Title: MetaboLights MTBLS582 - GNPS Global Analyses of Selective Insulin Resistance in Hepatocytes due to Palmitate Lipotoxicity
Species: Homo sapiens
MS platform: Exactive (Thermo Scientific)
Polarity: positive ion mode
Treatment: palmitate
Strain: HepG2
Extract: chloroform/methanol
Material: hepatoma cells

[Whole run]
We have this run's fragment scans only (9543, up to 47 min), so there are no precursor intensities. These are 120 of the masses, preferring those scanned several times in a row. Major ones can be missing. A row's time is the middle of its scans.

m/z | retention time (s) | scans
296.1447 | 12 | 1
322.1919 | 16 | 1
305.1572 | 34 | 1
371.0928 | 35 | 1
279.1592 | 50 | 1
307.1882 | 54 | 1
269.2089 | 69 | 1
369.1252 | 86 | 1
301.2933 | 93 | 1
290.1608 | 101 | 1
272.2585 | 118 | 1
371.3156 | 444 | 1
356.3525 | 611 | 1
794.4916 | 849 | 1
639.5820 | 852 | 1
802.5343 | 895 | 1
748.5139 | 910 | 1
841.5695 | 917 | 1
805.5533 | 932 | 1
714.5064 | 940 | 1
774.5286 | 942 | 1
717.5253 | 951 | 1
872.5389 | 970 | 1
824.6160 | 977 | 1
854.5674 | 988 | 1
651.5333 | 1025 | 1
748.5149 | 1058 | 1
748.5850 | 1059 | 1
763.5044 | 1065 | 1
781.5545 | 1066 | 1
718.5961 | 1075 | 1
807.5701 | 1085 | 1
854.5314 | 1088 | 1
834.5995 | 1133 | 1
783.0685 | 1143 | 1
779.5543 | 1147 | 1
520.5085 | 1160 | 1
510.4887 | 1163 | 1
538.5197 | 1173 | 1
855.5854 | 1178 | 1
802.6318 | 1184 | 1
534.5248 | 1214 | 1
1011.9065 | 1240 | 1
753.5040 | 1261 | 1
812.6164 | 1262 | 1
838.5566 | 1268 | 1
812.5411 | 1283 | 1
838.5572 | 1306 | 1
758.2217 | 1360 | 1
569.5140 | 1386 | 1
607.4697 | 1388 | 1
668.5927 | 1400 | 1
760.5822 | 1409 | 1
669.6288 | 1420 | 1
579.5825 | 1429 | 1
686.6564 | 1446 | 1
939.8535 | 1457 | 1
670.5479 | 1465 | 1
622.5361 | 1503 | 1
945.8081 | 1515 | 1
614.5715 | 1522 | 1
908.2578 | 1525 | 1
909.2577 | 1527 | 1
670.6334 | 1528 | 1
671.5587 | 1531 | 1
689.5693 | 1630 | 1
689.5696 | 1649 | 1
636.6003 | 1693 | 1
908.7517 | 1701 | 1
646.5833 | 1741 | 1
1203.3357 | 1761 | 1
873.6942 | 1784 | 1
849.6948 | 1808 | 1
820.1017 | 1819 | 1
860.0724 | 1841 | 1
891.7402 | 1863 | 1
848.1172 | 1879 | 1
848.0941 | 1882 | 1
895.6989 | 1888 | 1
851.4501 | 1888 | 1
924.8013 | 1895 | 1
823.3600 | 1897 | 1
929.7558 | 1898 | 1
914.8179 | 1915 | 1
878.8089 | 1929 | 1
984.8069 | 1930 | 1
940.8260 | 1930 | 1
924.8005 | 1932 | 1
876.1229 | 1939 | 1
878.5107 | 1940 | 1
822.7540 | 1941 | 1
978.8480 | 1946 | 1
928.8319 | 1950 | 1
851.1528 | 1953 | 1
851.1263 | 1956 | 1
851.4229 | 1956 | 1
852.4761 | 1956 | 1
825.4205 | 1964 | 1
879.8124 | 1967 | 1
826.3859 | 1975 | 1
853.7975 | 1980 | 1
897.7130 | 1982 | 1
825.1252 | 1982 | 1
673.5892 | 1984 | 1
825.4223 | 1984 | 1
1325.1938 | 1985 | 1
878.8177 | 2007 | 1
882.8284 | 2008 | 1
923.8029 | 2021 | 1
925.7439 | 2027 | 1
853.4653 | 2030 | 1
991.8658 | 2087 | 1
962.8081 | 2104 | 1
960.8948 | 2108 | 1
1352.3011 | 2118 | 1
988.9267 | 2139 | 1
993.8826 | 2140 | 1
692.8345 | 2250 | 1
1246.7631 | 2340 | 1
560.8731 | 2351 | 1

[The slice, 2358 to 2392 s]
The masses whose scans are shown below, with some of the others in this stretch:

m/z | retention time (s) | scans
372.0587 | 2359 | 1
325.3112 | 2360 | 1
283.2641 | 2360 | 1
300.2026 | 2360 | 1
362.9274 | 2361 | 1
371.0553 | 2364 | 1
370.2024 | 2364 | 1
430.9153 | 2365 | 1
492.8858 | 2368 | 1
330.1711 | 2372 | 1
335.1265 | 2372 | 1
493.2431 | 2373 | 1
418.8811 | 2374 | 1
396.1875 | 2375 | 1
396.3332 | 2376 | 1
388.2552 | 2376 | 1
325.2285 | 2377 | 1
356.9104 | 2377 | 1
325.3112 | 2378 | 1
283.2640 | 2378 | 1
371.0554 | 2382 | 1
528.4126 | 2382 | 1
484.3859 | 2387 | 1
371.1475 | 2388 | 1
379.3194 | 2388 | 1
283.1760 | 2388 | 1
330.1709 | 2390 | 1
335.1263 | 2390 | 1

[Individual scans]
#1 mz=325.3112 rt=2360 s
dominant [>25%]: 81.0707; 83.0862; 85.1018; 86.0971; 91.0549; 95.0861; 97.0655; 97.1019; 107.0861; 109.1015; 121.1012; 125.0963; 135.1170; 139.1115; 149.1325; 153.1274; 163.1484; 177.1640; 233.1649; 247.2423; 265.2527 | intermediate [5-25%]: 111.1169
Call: Small ions: 125.0963 C8H13O+, 121.1012 C9H13+, 111.1169 C8H15+, 109.1015 C8H13+, 107.0861 C8H11+, 97.1019 C7H13+, 97.0655 C6H9O+, 95.0861 C7H11+, 91.0549 C7H7+, 86.0971 C5H12N+, 85.1018 C6H13+, 83.0862 C6H11+, 81.0707 C6H9+.

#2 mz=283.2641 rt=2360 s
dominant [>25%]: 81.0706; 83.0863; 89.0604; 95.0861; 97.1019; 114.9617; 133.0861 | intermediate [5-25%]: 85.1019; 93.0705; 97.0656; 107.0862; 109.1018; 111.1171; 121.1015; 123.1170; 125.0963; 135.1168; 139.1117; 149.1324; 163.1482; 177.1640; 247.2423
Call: Composition C18H35O2+; not identified further.
Peaks:
247.2423 C18H31+ (2 H2O lost)
149.1324 C11H17+
139.1117 C9H15O+ (C9H20O lost)
135.1168 C10H15+
125.0963 C8H13O+ (C10H22O lost)
123.1170 C9H15+ (C9H20O2 lost)
121.1015 C9H13+
111.1171 C8H15+ (C10H20O2 lost)
109.1018 C8H13+ (C10H22O2 lost)
107.0862 C8H11+
97.1019 C7H13+ (C11H22O2 lost)
97.0656 C6H9O+ (C12H26O lost)
95.0861 C7H11+ (C11H24O2 lost)
93.0705 C7H9+
85.1019 C6H13+ (C12H22O2 lost)
83.0863 C6H11+
81.0706 C6H9+

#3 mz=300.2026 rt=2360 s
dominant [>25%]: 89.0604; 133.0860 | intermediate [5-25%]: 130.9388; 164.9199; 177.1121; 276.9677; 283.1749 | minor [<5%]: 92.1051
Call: Small ions: 89.0604 C4H9O2+. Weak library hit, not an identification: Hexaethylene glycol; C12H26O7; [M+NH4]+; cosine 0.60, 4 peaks.

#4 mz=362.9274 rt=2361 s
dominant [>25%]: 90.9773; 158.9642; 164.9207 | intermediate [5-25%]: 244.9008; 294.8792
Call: Likely salt cluster ion.

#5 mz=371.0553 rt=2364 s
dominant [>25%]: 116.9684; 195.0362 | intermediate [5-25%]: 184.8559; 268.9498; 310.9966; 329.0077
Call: Likely metal adduct ion.

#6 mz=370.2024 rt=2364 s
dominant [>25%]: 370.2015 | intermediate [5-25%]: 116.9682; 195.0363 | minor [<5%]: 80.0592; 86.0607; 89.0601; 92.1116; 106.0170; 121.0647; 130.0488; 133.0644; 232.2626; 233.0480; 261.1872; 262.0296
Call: Small ions: 89.0601 C4H9O2+, 86.0607 C4H8NO+.

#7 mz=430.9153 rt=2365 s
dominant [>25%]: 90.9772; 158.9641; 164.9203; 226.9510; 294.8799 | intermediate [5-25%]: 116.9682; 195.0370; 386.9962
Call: Likely salt cluster ion.

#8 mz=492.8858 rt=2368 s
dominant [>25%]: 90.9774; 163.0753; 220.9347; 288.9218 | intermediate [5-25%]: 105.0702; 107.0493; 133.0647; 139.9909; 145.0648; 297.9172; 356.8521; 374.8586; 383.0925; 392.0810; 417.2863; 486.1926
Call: Small ions: 107.0493 C7H7O+, 105.0702 C8H9+.

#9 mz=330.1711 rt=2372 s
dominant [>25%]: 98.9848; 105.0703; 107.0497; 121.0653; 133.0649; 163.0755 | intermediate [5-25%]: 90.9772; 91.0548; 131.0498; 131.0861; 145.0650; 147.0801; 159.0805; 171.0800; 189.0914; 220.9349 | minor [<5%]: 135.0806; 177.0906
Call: Tentatively c1cc(OCC2CO2)ccc1Cc1ccc(OCC2CO2)cc1 or a related isomer (C19H20O4, [M+NH4]+). Likely class: Benzene and substituted derivatives.
Structure candidates for C19H20O4 [M+NH4]+, most likely first:
c1cc(OCC2CO2)ccc1Cc1ccc(OCC2CO2)cc1 (18%)
c1ccc(OCC2CO2)c(Cc2ccccc2OCC2CO2)c1 (12%)
c1ccc(OCC2CO2)c(Cc2ccc(OCC3CO3)cc2)c1 (7%)
none of these (63%)
Peaks:
189.0914 C12H13O2+ (C7H11NO2 lost)
163.0755 C10H11O2+ (C9H13NO2 lost)
159.0805 C11H11O+ (C8H13NO3 lost)
145.0650 C10H9O+ (C9H15NO3 lost)
135.0806 C9H11O+ (C10H13NO3 lost)
133.0649 C9H9O+ (C10H15NO3 lost)
131.0861 C10H11+ (C9H13NO4 lost)
131.0498 C9H7O+ (C10H17NO3 lost)
121.0653 C8H9O+
107.0497 C7H7O+
105.0703 C8H9+
91.0548 C7H7+

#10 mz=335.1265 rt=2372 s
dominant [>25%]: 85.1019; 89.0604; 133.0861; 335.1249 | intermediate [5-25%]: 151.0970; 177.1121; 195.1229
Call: Ion formula probably C19H20NaO4+. Another ion of the same compound would help confirm this.
Peaks:
335.1249 precursor
85.1019 C6H13+

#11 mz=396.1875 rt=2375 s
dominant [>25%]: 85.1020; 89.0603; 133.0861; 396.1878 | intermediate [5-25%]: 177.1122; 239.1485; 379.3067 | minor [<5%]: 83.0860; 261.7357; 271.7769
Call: Small ions: 133.0861 C6H13O3+, 89.0603 C4H9O2+, 85.1020 C6H13+.

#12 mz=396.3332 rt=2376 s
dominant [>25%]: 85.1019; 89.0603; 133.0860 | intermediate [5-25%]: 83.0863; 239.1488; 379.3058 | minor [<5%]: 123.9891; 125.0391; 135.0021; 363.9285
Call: Tentatively 2-[2-[2-[2-(2-decoxyethoxy)ethoxy]ethoxy]ethoxy]ethanol, CCCCCCCCCCOCCOCCOCCOCCOCCO or a related isomer (C20H42O6, [M+NH4]+). Likely class: Organooxygen compounds.
Structure candidates for C20H42O6 [M+NH4]+, most likely first:
2-[2-[2-[2-(2-decoxyethoxy)ethoxy]ethoxy]ethoxy]ethanol, CCCCCCCCCCOCCOCCOCCOCCOCCO (31%)
CCCCC(C)CCCCOCCOCCOCCOCCOCCO (6%)
CCCCCCC(C)CCOCCOCCOCCOCCOCCO (5%)
CC(C)CCCCCCCOCCOCCOCCOCCOCCO (4%)
CCCCCC(C)CCCOCCOCCOCCOCCOCCO (4%)
none of these (50%)
Peaks:
379.3058 C20H43O6+ (NH3 lost)
133.0860 C6H13O3+
89.0603 C4H9O2+
85.1019 C6H13+
83.0863 C6H11+

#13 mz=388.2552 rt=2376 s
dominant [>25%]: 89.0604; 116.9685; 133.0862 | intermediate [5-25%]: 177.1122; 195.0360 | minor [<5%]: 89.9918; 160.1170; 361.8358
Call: Likely Octaethylene glycol, OCCOCCOCCOCCOCCOCCOCCOCCO (C16H34O9, [M+NH4]+). Likely class: Organooxygen compounds.
Structure candidates for C16H34O9 [M+NH4]+, most likely first:
Octaethylene glycol, OCCOCCOCCOCCOCCOCCOCCOCCO (88%)
none of these (12%)
Peaks:
177.1122 C8H17O4+ (piece *CCOCCOCCOCCO)
133.0862 C6H13O3+ (piece *CCOCCOCCO)
89.0604 C4H9O2+ (piece *CCOCCO)

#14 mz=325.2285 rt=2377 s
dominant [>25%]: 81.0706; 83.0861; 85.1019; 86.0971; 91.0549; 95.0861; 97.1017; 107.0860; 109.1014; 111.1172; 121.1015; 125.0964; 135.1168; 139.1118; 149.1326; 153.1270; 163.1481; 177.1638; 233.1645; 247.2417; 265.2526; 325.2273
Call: Composition C21H29N2O+; not identified further.
Peaks:
325.2273 precursor
177.1638 C13H21+ (C8H8N2O lost)
163.1481 C12H19+ (C9H10N2O lost)
149.1326 C11H17+ (C10H12N2O lost)
139.1118 C9H15O+ (C12H14N2 lost)
135.1168 C10H15+ (C11H14N2O lost)
125.0964 C8H13O+
121.1015 C9H13+
111.1172 C8H15+
109.1014 C8H13+
107.0860 C8H11+
97.1017 C7H13+
95.0861 C7H11+
91.0549 C7H7+
86.0971 C5H12N+
85.1019 C6H13+
83.0861 C6H11+
81.0706 C6H9+

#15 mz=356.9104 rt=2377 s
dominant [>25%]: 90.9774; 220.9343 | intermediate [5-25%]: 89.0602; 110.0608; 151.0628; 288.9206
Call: Small ions: 110.0608 C6H8NO+, 89.0602 C4H9O2+.

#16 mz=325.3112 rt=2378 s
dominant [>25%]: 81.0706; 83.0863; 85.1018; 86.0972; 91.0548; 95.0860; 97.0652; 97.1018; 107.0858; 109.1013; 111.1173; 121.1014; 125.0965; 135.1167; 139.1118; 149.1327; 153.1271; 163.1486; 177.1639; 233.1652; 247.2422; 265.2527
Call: Small ions: 125.0965 C8H13O+, 121.1014 C9H13+, 111.1173 C8H15+, 109.1013 C8H13+, 107.0858 C8H11+, 97.1018 C7H13+, 97.0652 C6H9O+, 95.0860 C7H11+, 91.0548 C7H7+, 86.0972 C5H12N+, 85.1018 C6H13+, 83.0863 C6H11+, 81.0706 C6H9+.

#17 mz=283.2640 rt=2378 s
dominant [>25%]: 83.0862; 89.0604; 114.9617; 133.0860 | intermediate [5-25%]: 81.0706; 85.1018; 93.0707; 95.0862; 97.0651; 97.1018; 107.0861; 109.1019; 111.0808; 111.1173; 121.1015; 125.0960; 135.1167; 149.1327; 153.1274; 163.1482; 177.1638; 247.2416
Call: Composition C18H35O2+; not identified further.
Peaks:
153.1274 C10H17O+ (C8H18O lost)
149.1327 C11H17+
135.1167 C10H15+
125.0960 C8H13O+ (C10H22O lost)
121.1015 C9H13+
111.1173 C8H15+ (C10H20O2 lost)
111.0808 C7H11O+ (C11H24O lost)
109.1019 C8H13+ (C10H22O2 lost)
107.0861 C8H11+
97.1018 C7H13+ (C11H22O2 lost)
97.0651 C6H9O+ (C12H26O lost)
95.0862 C7H11+ (C11H24O2 lost)
93.0707 C7H9+
85.1018 C6H13+ (C12H22O2 lost)
83.0862 C6H11+
81.0706 C6H9+

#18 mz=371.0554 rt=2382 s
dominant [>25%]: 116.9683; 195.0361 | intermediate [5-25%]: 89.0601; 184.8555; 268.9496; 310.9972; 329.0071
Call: Likely metal adduct ion.

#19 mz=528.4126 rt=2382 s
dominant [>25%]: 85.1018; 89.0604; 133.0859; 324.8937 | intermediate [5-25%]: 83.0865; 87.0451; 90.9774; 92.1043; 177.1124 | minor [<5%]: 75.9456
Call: Tentatively CCCCCCCCCCOCCOCCOCCOCCOCCOCCOCCOCCO or a related isomer (C26H54O9, [M+NH4]+). Likely class: Organooxygen compounds.
Structure candidates for C26H54O9 [M+NH4]+, most likely first:
CCCCCCCCCCOCCOCCOCCOCCOCCOCCOCCOCCO (29%)
CC(C)CCCCCCCOCCOCCOCCOCCOCCOCCOCCOCCO (8%)
CCCCCC(CCC)COCCOCCOCCOCCOCCOCCOCCOCCO (4%)
none of these (59%)
Peaks:
177.1124 C8H17O4+
133.0859 C6H13O3+
89.0604 C4H9O2+
87.0451 C4H7O2+
85.1018 C6H13+
83.0865 C6H11+

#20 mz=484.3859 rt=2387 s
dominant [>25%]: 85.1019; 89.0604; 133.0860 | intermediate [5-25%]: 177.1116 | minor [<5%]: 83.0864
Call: Tentatively CCCCCCCCCCOCCOCCOCCOCCOCCOCCOCCO or a related isomer (C24H50O8, [M+NH4]+). Likely class: Organooxygen compounds.
Structure candidates for C24H50O8 [M+NH4]+, most likely first:
CCCCCCCCCCOCCOCCOCCOCCOCCOCCOCCO (31%)
CC(C)CCCCCCCOCCOCCOCCOCCOCCOCCOCCO (4%)
none of these (65%)
Peaks:
133.0860 C6H13O3+
89.0604 C4H9O2+
85.1019 C6H13+
83.0864 C6H11+

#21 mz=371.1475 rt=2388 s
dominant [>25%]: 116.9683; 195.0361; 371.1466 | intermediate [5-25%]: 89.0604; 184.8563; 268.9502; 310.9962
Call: Ion formula probably C21H23O6+. Possibly formed in the source. Much of the strong signal is not assigned to this ion.

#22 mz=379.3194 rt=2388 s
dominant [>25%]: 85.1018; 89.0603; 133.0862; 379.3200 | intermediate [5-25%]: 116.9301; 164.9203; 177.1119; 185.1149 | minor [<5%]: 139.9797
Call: Ion formula probably C22H44NaO3+.
Peaks:
379.3200 precursor
185.1149 C8H18NaO3+ (C14H26 lost)
85.1018 C6H13+

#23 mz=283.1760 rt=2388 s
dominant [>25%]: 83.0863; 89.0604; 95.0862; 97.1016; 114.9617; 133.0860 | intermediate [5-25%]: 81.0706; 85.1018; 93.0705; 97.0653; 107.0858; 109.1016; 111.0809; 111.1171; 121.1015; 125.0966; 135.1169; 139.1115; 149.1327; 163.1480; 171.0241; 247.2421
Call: Ion formula probably C12H27O7+.
Peaks:
149.1327 C11H17+
139.1115 C9H15O+
135.1169 C10H15+
133.0860 C6H13O3+ (C6H14O4 lost)
125.0966 C8H13O+
121.1015 C9H13+
111.1171 C8H15+
111.0809 C7H11O+
109.1016 C8H13+
107.0858 C8H11+
97.1016 C7H13+
97.0653 C6H9O+
95.0862 C7H11+
93.0705 C7H9+
89.0604 C4H9O2+ (C8H18O5 lost)
85.1018 C6H13+ (C6H14O7 lost)
83.0863 C6H11+
81.0706 C6H9+

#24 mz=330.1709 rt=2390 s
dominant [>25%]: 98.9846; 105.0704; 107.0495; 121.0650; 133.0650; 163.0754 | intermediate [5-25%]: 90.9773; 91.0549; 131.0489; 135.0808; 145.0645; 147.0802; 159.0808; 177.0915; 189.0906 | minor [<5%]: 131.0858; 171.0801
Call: Tentatively c1cc(OCC2CO2)ccc1Cc1ccc(OCC2CO2)cc1 or a related isomer (C19H20O4, [M+NH4]+). Likely class: Benzene and substituted derivatives.
Structure candidates for C19H20O4 [M+NH4]+, most likely first:
c1cc(OCC2CO2)ccc1Cc1ccc(OCC2CO2)cc1 (18%)
c1ccc(OCC2CO2)c(Cc2ccccc2OCC2CO2)c1 (12%)
c1ccc(OCC2CO2)c(Cc2ccc(OCC3CO3)cc2)c1 (7%)
none of these (63%)
Peaks:
177.0915 C11H13O2+ (C8H11NO2 lost)
163.0754 C10H11O2+ (C9H13NO2 lost)
159.0808 C11H11O+ (C8H13NO3 lost)
147.0802 C10H11O+ (C9H13NO3 lost)
145.0645 C10H9O+ (C9H15NO3 lost)
135.0808 C9H11O+ (C10H13NO3 lost)
133.0650 C9H9O+ (C10H15NO3 lost)
131.0858 C10H11+ (C9H13NO4 lost)
131.0489 C9H7O+ (C10H17NO3 lost)
121.0650 C8H9O+
107.0495 C7H7O+
105.0704 C8H9+
91.0549 C7H7+

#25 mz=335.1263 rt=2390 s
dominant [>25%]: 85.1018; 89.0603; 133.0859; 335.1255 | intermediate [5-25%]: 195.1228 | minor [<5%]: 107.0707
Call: Ion C19H20NaO4+, likely [M+Na]+ of C19H20O4; structure open. Another ion of the same compound would help confirm this.
Peaks:
335.1255 precursor
107.0707 C4H11O3+
85.1018 C6H13+

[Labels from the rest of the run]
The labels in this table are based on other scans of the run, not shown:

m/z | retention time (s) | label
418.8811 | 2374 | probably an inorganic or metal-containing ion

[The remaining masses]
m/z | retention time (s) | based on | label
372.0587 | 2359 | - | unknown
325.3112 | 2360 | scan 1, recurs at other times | unknown (perhaps background, or a peak's tail)
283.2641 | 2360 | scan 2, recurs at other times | C18H35O2+ (perhaps background, or a peak's tail)
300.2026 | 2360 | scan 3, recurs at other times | unknown (perhaps background, or a peak's tail)
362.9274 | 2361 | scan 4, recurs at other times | probably a salt cluster ion (perhaps background, or a peak's tail)
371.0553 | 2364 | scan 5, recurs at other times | probably a metal adduct ion (perhaps background, or a peak's tail)
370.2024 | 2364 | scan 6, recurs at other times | unknown (perhaps background, or a peak's tail)
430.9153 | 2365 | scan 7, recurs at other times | probably a salt cluster ion (perhaps background, or a peak's tail)
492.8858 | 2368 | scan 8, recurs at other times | unknown (perhaps background, or a peak's tail)
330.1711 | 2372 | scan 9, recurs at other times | tentatively c1cc(OCC2CO2)ccc1Cc1ccc(OCC2CO2)cc1 or an isomer, C19H20O4 [M+NH4]+, usually a lab contaminant (perhaps background, or a peak's tail)
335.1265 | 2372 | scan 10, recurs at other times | tentatively C19H20NaO4+ (perhaps background, or a peak's tail)
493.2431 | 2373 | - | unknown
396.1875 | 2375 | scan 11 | unknown
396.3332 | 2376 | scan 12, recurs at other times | tentatively 2-[2-[2-[2-(2-decoxyethoxy)ethoxy]ethoxy]ethoxy]ethanol or an isomer, C20H42O6 [M+NH4]+, usually a lab contaminant (perhaps background, or a peak's tail)
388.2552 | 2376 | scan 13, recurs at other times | likely Octaethylene glycol, C16H34O9 [M+NH4]+, usually a lab contaminant (perhaps background, or a peak's tail)
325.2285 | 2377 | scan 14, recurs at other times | C21H29N2O+ (perhaps background, or a peak's tail)
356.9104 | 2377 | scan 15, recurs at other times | unknown (perhaps background, or a peak's tail)
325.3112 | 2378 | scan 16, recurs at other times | unknown (perhaps background, or a peak's tail)
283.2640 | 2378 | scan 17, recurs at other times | C18H35O2+ (perhaps background, or a peak's tail)
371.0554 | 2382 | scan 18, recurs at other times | probably a metal adduct ion (perhaps background, or a peak's tail)
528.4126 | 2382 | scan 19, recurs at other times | tentatively CCCCCCCCCCOCCOCCOCCOCCOCCOCCOCCOCCO or an isomer, C26H54O9 [M+NH4]+, usually a lab contaminant (perhaps background, or a peak's tail)
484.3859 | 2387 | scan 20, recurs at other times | tentatively CCCCCCCCCCOCCOCCOCCOCCOCCOCCOCCO or an isomer, C24H50O8 [M+NH4]+, usually a lab contaminant (perhaps background, or a peak's tail)
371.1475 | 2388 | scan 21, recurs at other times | tentatively C21H23O6+ (the spectrum may be mixed) (perhaps background, or a peak's tail)
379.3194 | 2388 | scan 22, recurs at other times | tentatively C22H44NaO3+ (perhaps background, or a peak's tail)
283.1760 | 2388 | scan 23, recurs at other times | tentatively C12H27O7+ (perhaps background, or a peak's tail)
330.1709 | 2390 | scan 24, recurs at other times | tentatively c1cc(OCC2CO2)ccc1Cc1ccc(OCC2CO2)cc1 or an isomer, C19H20O4 [M+NH4]+, usually a lab contaminant (perhaps background, or a peak's tail)
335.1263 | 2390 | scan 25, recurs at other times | probably C19H20O4 [M+Na]+ (perhaps background, or a peak's tail)